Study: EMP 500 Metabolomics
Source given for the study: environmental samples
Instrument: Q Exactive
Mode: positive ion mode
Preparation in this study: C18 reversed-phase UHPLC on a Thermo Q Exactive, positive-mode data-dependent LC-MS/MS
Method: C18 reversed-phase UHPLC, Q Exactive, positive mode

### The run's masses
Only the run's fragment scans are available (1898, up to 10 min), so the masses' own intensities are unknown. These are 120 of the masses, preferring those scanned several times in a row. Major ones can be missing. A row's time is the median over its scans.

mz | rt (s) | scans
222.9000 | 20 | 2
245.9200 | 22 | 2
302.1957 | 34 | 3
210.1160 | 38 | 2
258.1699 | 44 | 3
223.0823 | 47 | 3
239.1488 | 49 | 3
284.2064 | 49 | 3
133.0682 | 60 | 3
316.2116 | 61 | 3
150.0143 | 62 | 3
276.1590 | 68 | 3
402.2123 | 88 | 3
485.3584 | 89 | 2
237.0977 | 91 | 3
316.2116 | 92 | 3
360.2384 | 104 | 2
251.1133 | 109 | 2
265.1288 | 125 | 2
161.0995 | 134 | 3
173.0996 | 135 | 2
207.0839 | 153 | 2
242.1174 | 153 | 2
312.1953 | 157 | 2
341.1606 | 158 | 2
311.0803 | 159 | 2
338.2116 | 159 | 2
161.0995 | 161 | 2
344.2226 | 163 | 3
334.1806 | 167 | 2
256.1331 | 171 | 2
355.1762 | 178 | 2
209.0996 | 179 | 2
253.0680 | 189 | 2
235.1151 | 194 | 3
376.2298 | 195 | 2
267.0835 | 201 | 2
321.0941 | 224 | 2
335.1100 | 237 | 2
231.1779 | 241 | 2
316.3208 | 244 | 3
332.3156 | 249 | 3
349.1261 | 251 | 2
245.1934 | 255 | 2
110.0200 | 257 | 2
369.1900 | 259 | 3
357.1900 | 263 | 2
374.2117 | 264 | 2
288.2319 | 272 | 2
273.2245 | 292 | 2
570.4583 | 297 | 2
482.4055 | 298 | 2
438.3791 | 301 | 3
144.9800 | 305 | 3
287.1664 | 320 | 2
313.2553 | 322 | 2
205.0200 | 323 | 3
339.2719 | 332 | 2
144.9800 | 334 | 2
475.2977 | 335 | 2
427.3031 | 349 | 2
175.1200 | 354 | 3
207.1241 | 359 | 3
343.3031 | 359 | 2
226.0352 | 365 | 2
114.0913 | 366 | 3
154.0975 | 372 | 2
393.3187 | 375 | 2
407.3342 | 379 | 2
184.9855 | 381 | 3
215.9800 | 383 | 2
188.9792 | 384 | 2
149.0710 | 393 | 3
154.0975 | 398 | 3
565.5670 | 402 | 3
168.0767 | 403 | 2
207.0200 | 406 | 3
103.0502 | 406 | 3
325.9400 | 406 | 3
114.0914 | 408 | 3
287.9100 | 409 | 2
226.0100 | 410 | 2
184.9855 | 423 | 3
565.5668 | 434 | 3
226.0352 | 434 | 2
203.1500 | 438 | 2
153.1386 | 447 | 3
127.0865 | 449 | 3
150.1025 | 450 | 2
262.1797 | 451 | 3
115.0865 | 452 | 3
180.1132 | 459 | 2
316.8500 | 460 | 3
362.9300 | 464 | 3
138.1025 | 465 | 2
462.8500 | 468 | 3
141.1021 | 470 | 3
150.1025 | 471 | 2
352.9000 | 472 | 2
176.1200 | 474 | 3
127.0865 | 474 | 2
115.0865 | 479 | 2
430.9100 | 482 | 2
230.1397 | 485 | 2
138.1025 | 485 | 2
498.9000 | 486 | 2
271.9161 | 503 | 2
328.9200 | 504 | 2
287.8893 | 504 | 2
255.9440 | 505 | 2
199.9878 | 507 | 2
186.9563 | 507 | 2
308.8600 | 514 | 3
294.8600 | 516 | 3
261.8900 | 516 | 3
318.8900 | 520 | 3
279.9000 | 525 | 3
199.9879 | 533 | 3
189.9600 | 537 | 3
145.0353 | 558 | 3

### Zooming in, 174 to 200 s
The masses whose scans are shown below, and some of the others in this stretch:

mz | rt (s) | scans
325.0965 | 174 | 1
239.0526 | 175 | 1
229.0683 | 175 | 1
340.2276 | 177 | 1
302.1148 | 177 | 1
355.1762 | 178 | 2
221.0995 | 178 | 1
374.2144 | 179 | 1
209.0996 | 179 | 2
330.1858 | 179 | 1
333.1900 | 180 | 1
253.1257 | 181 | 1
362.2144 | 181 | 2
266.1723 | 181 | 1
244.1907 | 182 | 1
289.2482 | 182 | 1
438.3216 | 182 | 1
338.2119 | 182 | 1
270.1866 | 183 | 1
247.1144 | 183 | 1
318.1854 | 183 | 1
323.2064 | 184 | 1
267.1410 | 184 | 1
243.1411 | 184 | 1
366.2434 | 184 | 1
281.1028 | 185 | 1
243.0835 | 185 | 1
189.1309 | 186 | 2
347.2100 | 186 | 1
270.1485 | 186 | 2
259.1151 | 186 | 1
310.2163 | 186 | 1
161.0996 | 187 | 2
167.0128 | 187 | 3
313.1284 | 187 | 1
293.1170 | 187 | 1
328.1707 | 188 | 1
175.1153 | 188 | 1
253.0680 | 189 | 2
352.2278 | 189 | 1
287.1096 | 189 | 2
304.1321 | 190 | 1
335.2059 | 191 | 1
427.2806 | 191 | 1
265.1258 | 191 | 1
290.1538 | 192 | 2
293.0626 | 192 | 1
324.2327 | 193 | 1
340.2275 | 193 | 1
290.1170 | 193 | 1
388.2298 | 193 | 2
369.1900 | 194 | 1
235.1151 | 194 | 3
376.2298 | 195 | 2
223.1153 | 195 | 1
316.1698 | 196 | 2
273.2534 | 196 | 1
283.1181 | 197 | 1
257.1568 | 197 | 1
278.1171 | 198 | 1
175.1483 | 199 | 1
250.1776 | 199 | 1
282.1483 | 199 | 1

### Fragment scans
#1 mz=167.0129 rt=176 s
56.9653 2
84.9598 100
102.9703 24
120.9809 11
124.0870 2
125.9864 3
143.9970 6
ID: Reads as inorganic or metal-containing ion.

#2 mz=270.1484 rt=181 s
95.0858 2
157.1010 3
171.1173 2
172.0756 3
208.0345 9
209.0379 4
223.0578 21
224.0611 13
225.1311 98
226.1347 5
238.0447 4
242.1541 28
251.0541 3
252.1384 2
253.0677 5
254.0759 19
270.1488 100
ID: Best ion formula, uncertain: C17H20NO2+. A better scan would help confirm this.

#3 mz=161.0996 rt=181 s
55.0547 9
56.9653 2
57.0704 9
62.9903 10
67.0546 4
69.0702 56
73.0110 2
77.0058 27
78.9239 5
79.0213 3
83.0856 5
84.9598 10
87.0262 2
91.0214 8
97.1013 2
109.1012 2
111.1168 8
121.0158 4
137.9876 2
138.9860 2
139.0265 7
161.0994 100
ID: C8H17OS+; most likely C8H16OS as [M+H]+. No structure assigned.
Peak assignments:
- 161.0994: precursor
- 111.1168: C8H15+ loss of H2OS
- 97.1013: C7H13+ loss of CH4OS
- 91.0214: C3H7OS+ loss of C5H10
- 83.0856: C6H11+ loss of C2H6OS
- 79.0213: C2H7OS+ loss of C6H10
- 77.0058: C2H5OS+ loss of C6H12
- 69.0702: C5H9+ loss of C3H8OS
- 67.0546: C5H7+
- 62.9903: CH3OS+ loss of C7H14
- 57.0704: C4H9+ loss of C4H8OS
- 55.0547: C4H7+ loss of C4H10OS
Chance of each structure for C8H16OS [M+H]+:
- 1-sulfinyloctane, CCCCCCCC=S=O 0.22
- 3-butyl-1-oxido-2,3,4,5-tetrahydrothiophen-1-ium, CCCCC1CC[S+]([O-])C1 0.04
- 2,4,6-trimethylthiane 1-oxide, CC1CC(C)S(=O)C(C)C1 0.04
- something else 0.70

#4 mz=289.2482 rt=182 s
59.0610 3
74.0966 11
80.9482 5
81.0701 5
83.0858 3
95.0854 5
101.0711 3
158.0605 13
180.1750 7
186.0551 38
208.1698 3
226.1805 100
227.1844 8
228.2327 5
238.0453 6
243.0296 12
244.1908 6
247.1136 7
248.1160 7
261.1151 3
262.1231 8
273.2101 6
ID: C15H33N2O3+; most likely C15H29NO3 as [M+NH4]+. No structure assigned. A better scan would help confirm this.
Peak assignments:
- 244.1908: C13H26NO3+ loss of C2H7N
- 228.2327: C14H30NO+ loss of CH3NO2
- 226.1805: C13H24NO2+
- 180.1750: C12H22N+
- 95.0854: C7H11+
- 81.0701: C6H9+
- 74.0966: C4H12N+
Chance of each structure for C15H29NO3 [M+NH4]+:
- CN(C)C(=O)CCCCCCCCCCCC(=O)O (in silico) 0.04
- CCNC(=O)CCCCCCCCCCCC(=O)O (in silico) 0.04
- N-Dodecanoyl-N-methylglycine, CCCCCCCCCCCC(=O)N(C)CC(=O)O 0.03
- Gly-C13:0, CCCCCCCCCCCCC(=O)NCC(=O)O 0.03
- something else 0.86

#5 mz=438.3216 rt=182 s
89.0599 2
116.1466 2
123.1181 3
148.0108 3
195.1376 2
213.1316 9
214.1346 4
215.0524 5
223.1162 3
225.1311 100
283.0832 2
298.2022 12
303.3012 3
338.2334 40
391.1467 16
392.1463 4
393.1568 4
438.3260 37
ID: Best ion formula, uncertain: C25H44NO5+. A better scan would help confirm this. Much of the strong signal is not assigned to this ion.

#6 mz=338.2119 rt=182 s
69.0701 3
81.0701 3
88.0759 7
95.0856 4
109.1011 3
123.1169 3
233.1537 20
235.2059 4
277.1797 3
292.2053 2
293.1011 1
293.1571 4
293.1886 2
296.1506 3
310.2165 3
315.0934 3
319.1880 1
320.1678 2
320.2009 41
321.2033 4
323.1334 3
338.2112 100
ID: The ion is C22H28NO2+.
Peak assignments:
- 338.2112: precursor
- 320.2009: C22H26NO+ loss of H2O
- 310.2165: C21H28NO+ loss of CO
- 292.2053: C21H26N+ loss of CH2O2
- 233.1537: C15H21O2+ loss of C7H7N
- 123.1169: C9H15+
- 109.1011: C8H13+
- 95.0856: C7H11+
- 88.0759: C4H10NO+
- 81.0701: C6H9+
- 69.0701: C5H9+

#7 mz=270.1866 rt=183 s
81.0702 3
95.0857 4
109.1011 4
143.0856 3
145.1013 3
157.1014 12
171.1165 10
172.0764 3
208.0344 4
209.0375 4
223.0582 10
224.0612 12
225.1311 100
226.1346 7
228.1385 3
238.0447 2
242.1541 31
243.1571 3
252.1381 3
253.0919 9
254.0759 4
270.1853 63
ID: Best ion formula, uncertain: C18H24NO+. A better scan would help confirm this.

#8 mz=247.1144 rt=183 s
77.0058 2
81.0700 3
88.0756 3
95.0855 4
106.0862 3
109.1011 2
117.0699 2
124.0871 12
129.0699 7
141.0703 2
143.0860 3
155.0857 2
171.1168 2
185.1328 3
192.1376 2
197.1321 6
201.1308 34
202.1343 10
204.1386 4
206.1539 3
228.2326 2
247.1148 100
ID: By mass alone: 171.1168 C13H15+, 155.0857 C12H11+, 143.0860 C11H11+, 129.0699 C10H9+, 117.0699 C9H9+, 109.1011 C8H13+, 95.0855 C7H11+, 81.0700 C6H9+.

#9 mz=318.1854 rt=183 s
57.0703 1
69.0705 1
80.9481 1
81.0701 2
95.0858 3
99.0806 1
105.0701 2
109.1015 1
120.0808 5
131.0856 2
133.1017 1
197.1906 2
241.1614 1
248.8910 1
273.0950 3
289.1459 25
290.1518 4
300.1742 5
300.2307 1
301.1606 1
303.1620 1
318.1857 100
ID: C22H24NO+; most likely C22H23NO as [M+H]+. No structure assigned.
Peak assignments:
- 318.1857: precursor
- 300.1742: C22H22N+ loss of H2O
- 289.1459: C20H19NO+•
- 131.0856: C10H11+ loss of C12H13NO
- 120.0808: C8H10N+ loss of C14H14O
- 105.0701: C8H9+
- 99.0806: C6H11O+
- 95.0858: C7H11+
- 81.0701: C6H9+

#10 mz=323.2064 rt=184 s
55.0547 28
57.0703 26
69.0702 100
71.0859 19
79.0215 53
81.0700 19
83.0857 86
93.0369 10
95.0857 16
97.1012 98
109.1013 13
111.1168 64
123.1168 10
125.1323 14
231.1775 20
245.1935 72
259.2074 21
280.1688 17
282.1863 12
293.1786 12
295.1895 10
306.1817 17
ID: Formula candidates: C15H31O7+ 0.40. By mass alone: 125.1323 C9H17+, 123.1168 C9H15+, 111.1168 C8H15+, 109.1013 C8H13+, 97.1012 C7H13+, 95.0857 C7H11+, 83.0857 C6H11+, 81.0700 C6H9+, 71.0859 C5H11+, 69.0702 C5H9+, 57.0703 C4H9+, 55.0547 C4H7+.

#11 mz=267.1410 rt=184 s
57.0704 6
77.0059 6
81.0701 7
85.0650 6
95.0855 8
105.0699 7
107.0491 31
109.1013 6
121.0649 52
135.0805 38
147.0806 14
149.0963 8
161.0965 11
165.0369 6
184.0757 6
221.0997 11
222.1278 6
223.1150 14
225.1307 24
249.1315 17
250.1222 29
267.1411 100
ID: Best ion formula, uncertain: C15H23O2S+.
Peak assignments:
- 267.1411: precursor
- 249.1315: C15H21OS+ loss of H2O
- 225.1307: C13H21OS+ loss of C2H2O
- 223.1150: C13H19OS+ loss of C2H4O
- 221.0997: C13H17OS+ loss of C2H6O
- 165.0369: C9H9OS+ loss of C6H14O
- 161.0965: C11H13O+ loss of C4H10OS
- 149.0963: C10H13O+ loss of C5H10OS
- 147.0806: C10H11O+ loss of C5H12OS
- 135.0805: C9H11O+ loss of C6H12OS
- 121.0649: C8H9O+ loss of C7H14OS
- 109.1013: C8H13+ loss of C7H10O2S
- 107.0491: C7H7O+ loss of C8H16OS
- 105.0699: C8H9+ loss of C7H14O2S
- 95.0855: C7H11+ loss of C8H12O2S
- 85.0650: C5H9O+ loss of C10H14OS
- 81.0701: C6H9+ loss of C9H14O2S
- 77.0059: C2H5OS+ loss of C13H18O
- 57.0704: C4H9+

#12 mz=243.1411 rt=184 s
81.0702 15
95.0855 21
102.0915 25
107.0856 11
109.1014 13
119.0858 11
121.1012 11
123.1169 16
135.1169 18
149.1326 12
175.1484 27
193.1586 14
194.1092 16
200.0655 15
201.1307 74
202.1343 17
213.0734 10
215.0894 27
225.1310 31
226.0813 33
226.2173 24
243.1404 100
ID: Best ion formula, uncertain: C13H23O2S+.
Peak assignments:
- 243.1404: precursor
- 225.1310: C13H21OS+ loss of H2O
- 201.1307: C11H21OS+ loss of C2H2O
- 193.1586: C13H21O+ loss of H2OS
- 175.1484: C13H19+
- 149.1326: C11H17+ loss of C2H6O2S
- 135.1169: C10H15+ loss of C3H8O2S
- 123.1169: C9H15+ loss of C4H8O2S
- 121.1012: C9H13+ loss of C4H10O2S
- 119.0858: C9H11+
- 109.1014: C8H13+ loss of C5H10O2S
- 107.0856: C8H11+ loss of C5H12O2S
- 95.0855: C7H11+ loss of C6H12O2S
- 81.0702: C6H9+ loss of C7H14O2S
Chance of each structure for C13H22O2S [M+H]+:
- [(2E)-3,7-dimethylocta-2,6-dienyl] ethylsulfanylformate, CCSC(=O)OCC=C(C)CCC=C(C)C 0.11
- 6,10-dimethyl-3-sulfanylundeca-5,9-dienoic acid, CC(C)=CCCC(C)=CCC(S)CC(=O)O 0.08
- methyl 2-[(2E)-3,7-dimethylocta-2,6-dienyl]sulfanylacetate, COC(=O)CSCC=C(C)CCC=C(C)C 0.07
- something else 0.74

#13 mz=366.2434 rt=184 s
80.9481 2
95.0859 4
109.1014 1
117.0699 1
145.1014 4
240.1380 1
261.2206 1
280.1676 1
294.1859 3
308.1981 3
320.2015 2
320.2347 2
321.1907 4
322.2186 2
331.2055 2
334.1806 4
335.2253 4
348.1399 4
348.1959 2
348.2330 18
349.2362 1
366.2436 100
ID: Best ion formula, uncertain: C24H32NO2+.
Peak assignments:
- 366.2436: precursor
- 348.2330: C24H30NO+ loss of H2O
- 335.2253: C23H29NO+•
- 331.2055: C24H27O+ loss of H2O + NH3
- 320.2015: C22H26NO+ loss of C2H6O
- 294.1859: C20H24NO+ loss of C4H8O
- 261.2206: C18H29O+ loss of C6H3NO
- 240.1380: C16H18NO+ loss of C8H14O
- 145.1014: C11H13+
- 117.0699: C9H9+
- 109.1014: C8H13+
- 95.0859: C7H11+
Chance of each structure for C24H31NO2 [M+H]+:
- CC12CCC(O)CC1=CCC1C2CCC2(C)C(c3ccc[n+]([O-])c3)=CCC12 0.11
- CC12CCC3C(CC4OC45CC(O)CCC35C)C1CC=C2c1cccnc1 0.10
- CC12CCC3C(CC=C4CC(O)CCC43CO)C1CC=C2c1cccnc1 0.08
- something else 0.71

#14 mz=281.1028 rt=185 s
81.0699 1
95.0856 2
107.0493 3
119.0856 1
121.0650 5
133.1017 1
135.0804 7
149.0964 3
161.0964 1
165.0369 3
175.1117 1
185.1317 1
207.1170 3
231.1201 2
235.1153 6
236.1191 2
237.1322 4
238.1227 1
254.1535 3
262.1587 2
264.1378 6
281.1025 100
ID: By mass alone: 149.0964 C10H13O+, 135.0804 C9H11O+, 133.1017 C10H13+, 121.0650 C8H9O+, 119.0856 C9H11+, 107.0493 C7H7O+, 95.0856 C7H11+, 81.0699 C6H9+.

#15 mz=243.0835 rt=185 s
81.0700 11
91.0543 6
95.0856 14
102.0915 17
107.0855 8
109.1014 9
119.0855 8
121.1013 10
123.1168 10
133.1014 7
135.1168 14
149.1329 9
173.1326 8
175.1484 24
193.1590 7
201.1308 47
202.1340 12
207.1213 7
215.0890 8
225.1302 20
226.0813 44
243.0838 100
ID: Mass differences fit CO to 215.0890. By mass alone: 119.0855 C9H11+, 91.0543 C7H7+, 81.0700 C6H9+.

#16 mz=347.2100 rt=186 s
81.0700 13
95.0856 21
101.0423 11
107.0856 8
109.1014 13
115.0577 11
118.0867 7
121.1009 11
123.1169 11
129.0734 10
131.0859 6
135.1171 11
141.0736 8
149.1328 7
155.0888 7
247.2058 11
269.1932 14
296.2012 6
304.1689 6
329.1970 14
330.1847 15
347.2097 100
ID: Mass differences fit NH3 to 330.1847. By mass alone: 149.1328 C11H17+, 135.1171 C10H15+, 131.0859 C10H11+, 123.1169 C9H15+, 121.1009 C9H13+, 118.0867 C5H12NO2+, 109.1014 C8H13+, 107.0856 C8H11+, 95.0856 C7H11+, 81.0700 C6H9+.

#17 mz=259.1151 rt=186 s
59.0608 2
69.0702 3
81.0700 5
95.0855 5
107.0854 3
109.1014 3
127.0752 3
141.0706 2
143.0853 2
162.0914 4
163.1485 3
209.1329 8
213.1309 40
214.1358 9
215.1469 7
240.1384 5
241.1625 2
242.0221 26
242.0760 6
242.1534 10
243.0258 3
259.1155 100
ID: The ion is C10H20NaO6+. Another ion of the same compound would help confirm this.

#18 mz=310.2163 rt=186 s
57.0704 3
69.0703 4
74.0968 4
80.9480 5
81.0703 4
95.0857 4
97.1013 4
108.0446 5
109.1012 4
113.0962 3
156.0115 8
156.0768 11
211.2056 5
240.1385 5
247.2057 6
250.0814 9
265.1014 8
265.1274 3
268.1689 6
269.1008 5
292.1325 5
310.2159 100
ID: The ion is C21H28NO+. A better scan would help confirm this.

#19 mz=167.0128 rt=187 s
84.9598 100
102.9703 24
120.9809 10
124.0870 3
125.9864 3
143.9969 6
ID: Reads as inorganic or metal-containing ion.

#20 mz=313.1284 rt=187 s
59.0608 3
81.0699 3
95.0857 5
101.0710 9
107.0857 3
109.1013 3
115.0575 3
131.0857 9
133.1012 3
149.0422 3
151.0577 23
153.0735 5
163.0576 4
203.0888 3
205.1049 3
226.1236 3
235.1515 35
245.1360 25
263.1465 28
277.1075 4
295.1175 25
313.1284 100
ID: Mass differences fit H2O to 295.1175, 2 H2O to 277.1075. By mass alone: 133.1012 C10H13+, 131.0857 C10H11+, 109.1013 C8H13+, 107.0857 C8H11+, 101.0710 C4H9N2O+, 95.0857 C7H11+, 81.0699 C6H9+, 59.0608 C2H7N2+.

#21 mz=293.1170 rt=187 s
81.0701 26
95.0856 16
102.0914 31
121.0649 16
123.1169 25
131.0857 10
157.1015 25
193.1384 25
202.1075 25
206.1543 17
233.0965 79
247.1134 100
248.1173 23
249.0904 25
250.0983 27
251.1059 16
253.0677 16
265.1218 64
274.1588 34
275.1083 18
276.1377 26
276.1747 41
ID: The ion is C19H17O3+.

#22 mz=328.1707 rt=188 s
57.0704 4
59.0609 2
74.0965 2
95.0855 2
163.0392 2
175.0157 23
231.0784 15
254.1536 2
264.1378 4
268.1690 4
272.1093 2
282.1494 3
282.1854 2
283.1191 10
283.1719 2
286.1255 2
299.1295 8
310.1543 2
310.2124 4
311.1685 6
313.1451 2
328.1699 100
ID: By mass alone: 95.0855 C7H11+, 74.0965 C4H12N+, 59.0609 C2H7N2+, 57.0704 C4H9+.

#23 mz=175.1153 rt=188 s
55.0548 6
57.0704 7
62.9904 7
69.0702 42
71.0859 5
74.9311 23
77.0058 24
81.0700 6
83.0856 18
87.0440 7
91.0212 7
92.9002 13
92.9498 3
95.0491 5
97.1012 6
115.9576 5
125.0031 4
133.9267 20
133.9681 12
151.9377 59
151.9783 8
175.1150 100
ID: Best ion formula, uncertain: C9H19OS+.

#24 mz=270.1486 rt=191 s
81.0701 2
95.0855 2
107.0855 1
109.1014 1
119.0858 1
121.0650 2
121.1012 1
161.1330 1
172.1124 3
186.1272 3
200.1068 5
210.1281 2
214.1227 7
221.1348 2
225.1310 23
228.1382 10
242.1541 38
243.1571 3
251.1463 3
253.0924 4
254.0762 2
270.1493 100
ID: Best ion formula, uncertain: C17H20NO2+.
Peak assignments:
- 270.1493: precursor
- 242.1541: C16H20NO+ loss of CO
- 228.1382: C15H18NO+ loss of C2H2O
- 214.1227: C14H16NO+ loss of C3H4O
- 210.1281: C15H16N+ loss of C2H4O2
- 200.1068: C13H14NO+ loss of C4H6O
- 186.1272: C13H16N+ loss of C4H4O2
- 172.1124: C12H14N+ loss of C5H6O2
- 121.0650: C8H9O+ loss of C9H11NO
- 95.0855: C7H11+ loss of C10H9NO2
- 81.0701: C6H9+ loss of C11H11NO2

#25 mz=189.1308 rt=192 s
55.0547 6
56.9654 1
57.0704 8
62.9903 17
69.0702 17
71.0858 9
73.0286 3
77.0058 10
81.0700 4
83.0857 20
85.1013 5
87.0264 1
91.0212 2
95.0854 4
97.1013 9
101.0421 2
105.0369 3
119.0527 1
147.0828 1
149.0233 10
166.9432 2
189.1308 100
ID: C10H21OS+; most likely C10H20OS as [M+H]+. No structure assigned.
Peak assignments:
- 189.1308: precursor
- 119.0527: C5H11OS+ loss of C5H10
- 105.0369: C4H9OS+ loss of C6H12
- 101.0421: C5H9S+ loss of C5H12O
- 97.1013: C7H13+ loss of C3H8OS
- 95.0854: C7H11+
- 91.0212: C3H7OS+ loss of C7H14
- 87.0264: C4H7S+ loss of C6H14O
- 85.1013: C6H13+ loss of C4H8OS
- 83.0857: C6H11+ loss of C4H10OS
- 81.0700: C6H9+
- 77.0058: C2H5OS+ loss of C8H16
- 71.0858: C5H11+ loss of C5H10OS
- 69.0702: C5H9+ loss of C5H12OS
- 62.9903: CH3OS+ loss of C9H18
- 57.0704: C4H9+ loss of C6H12OS
- 55.0547: C4H7+ loss of C6H14OS

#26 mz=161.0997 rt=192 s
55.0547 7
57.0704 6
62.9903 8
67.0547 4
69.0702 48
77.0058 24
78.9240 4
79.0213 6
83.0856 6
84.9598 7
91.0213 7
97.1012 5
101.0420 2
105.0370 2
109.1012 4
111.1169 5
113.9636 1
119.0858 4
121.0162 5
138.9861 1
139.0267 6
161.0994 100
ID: C8H17OS+; most likely C8H16OS as [M+H]+. No structure assigned.
Peak assignments:
- 161.0994: precursor
- 111.1169: C8H15+ loss of H2OS
- 109.1012: C8H13+
- 97.1012: C7H13+ loss of CH4OS
- 91.0213: C3H7OS+ loss of C5H10
- 83.0856: C6H11+ loss of C2H6OS
- 79.0213: C2H7OS+ loss of C6H10
- 77.0058: C2H5OS+ loss of C6H12
- 69.0702: C5H9+ loss of C3H8OS
- 67.0547: C5H7+
- 62.9903: CH3OS+ loss of C7H14
- 57.0704: C4H9+ loss of C4H8OS
- 55.0547: C4H7+ loss of C4H10OS
Chance of each structure for C8H16OS [M+H]+:
- 1-sulfinyloctane, CCCCCCCC=S=O 0.22
- 3-butyl-1-oxido-2,3,4,5-tetrahydrothiophen-1-ium, CCCCC1CC[S+]([O-])C1 0.04
- 2,4,6-trimethylthiane 1-oxide, CC1CC(C)S(=O)C(C)C1 0.04
- something else 0.70

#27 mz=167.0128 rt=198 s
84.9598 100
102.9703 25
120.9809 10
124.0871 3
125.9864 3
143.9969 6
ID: Reads as inorganic or metal-containing ion.

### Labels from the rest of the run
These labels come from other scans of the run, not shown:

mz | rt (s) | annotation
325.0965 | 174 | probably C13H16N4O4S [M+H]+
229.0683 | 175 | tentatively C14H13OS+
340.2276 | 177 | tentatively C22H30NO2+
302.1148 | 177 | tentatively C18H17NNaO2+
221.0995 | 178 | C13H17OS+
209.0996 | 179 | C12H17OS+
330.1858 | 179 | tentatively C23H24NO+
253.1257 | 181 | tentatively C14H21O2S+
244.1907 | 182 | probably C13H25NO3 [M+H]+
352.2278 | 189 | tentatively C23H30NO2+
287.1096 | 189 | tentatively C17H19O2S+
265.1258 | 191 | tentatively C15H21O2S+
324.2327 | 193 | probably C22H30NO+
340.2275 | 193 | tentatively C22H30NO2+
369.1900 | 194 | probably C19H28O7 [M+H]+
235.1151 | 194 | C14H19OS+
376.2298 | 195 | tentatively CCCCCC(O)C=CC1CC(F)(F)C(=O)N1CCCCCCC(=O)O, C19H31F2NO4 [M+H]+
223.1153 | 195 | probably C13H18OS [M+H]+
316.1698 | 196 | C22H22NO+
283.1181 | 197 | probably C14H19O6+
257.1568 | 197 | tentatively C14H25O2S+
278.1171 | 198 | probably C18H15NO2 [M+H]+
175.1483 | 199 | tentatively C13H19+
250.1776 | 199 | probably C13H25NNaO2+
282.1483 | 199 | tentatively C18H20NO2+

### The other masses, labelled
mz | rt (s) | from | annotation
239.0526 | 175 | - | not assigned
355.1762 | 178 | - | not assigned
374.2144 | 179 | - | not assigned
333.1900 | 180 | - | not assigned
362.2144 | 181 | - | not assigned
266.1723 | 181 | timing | probably [M+Na]+ of the molecule that gives 244.1907 (C13H25NO3)
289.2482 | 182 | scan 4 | probably C15H29NO3 [M+NH4]+
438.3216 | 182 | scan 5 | tentatively C25H44NO5+ (the spectrum may be mixed)
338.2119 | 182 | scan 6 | C22H28NO2+
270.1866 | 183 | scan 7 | tentatively C18H24NO+
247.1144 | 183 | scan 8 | not assigned
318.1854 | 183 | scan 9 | probably C22H23NO [M+H]+
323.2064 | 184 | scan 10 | not assigned
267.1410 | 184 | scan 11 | tentatively C15H23O2S+
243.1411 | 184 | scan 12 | tentatively C13H23O2S+
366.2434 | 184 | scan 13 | tentatively C24H32NO2+
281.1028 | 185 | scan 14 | not assigned
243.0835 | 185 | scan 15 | not assigned
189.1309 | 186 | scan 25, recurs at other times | probably C10H20OS [M+H]+ (perhaps background, or a peak's tail)
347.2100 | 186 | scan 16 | not assigned
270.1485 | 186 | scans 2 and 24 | tentatively C17H20NO2+
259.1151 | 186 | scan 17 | probably C10H20NaO6+
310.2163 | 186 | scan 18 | probably C21H28NO+
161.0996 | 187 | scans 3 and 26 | probably C8H16OS [M+H]+
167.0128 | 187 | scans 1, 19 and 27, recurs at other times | probably an inorganic or metal-containing ion (perhaps background, or a peak's tail)
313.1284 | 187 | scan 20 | not assigned
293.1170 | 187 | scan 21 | probably C19H17O3+
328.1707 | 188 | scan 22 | not assigned
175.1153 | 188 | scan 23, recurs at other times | tentatively C9H19OS+ (perhaps background, or a peak's tail)
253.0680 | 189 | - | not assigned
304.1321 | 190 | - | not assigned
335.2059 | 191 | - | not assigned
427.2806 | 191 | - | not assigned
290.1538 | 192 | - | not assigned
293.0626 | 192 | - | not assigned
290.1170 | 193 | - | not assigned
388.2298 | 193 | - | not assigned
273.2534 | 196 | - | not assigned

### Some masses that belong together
- At 182 s, 2 masses probably come from one molecule, C13H25NO3: 244.1907 [M+H]+ and 266.1723 [M+Na]+.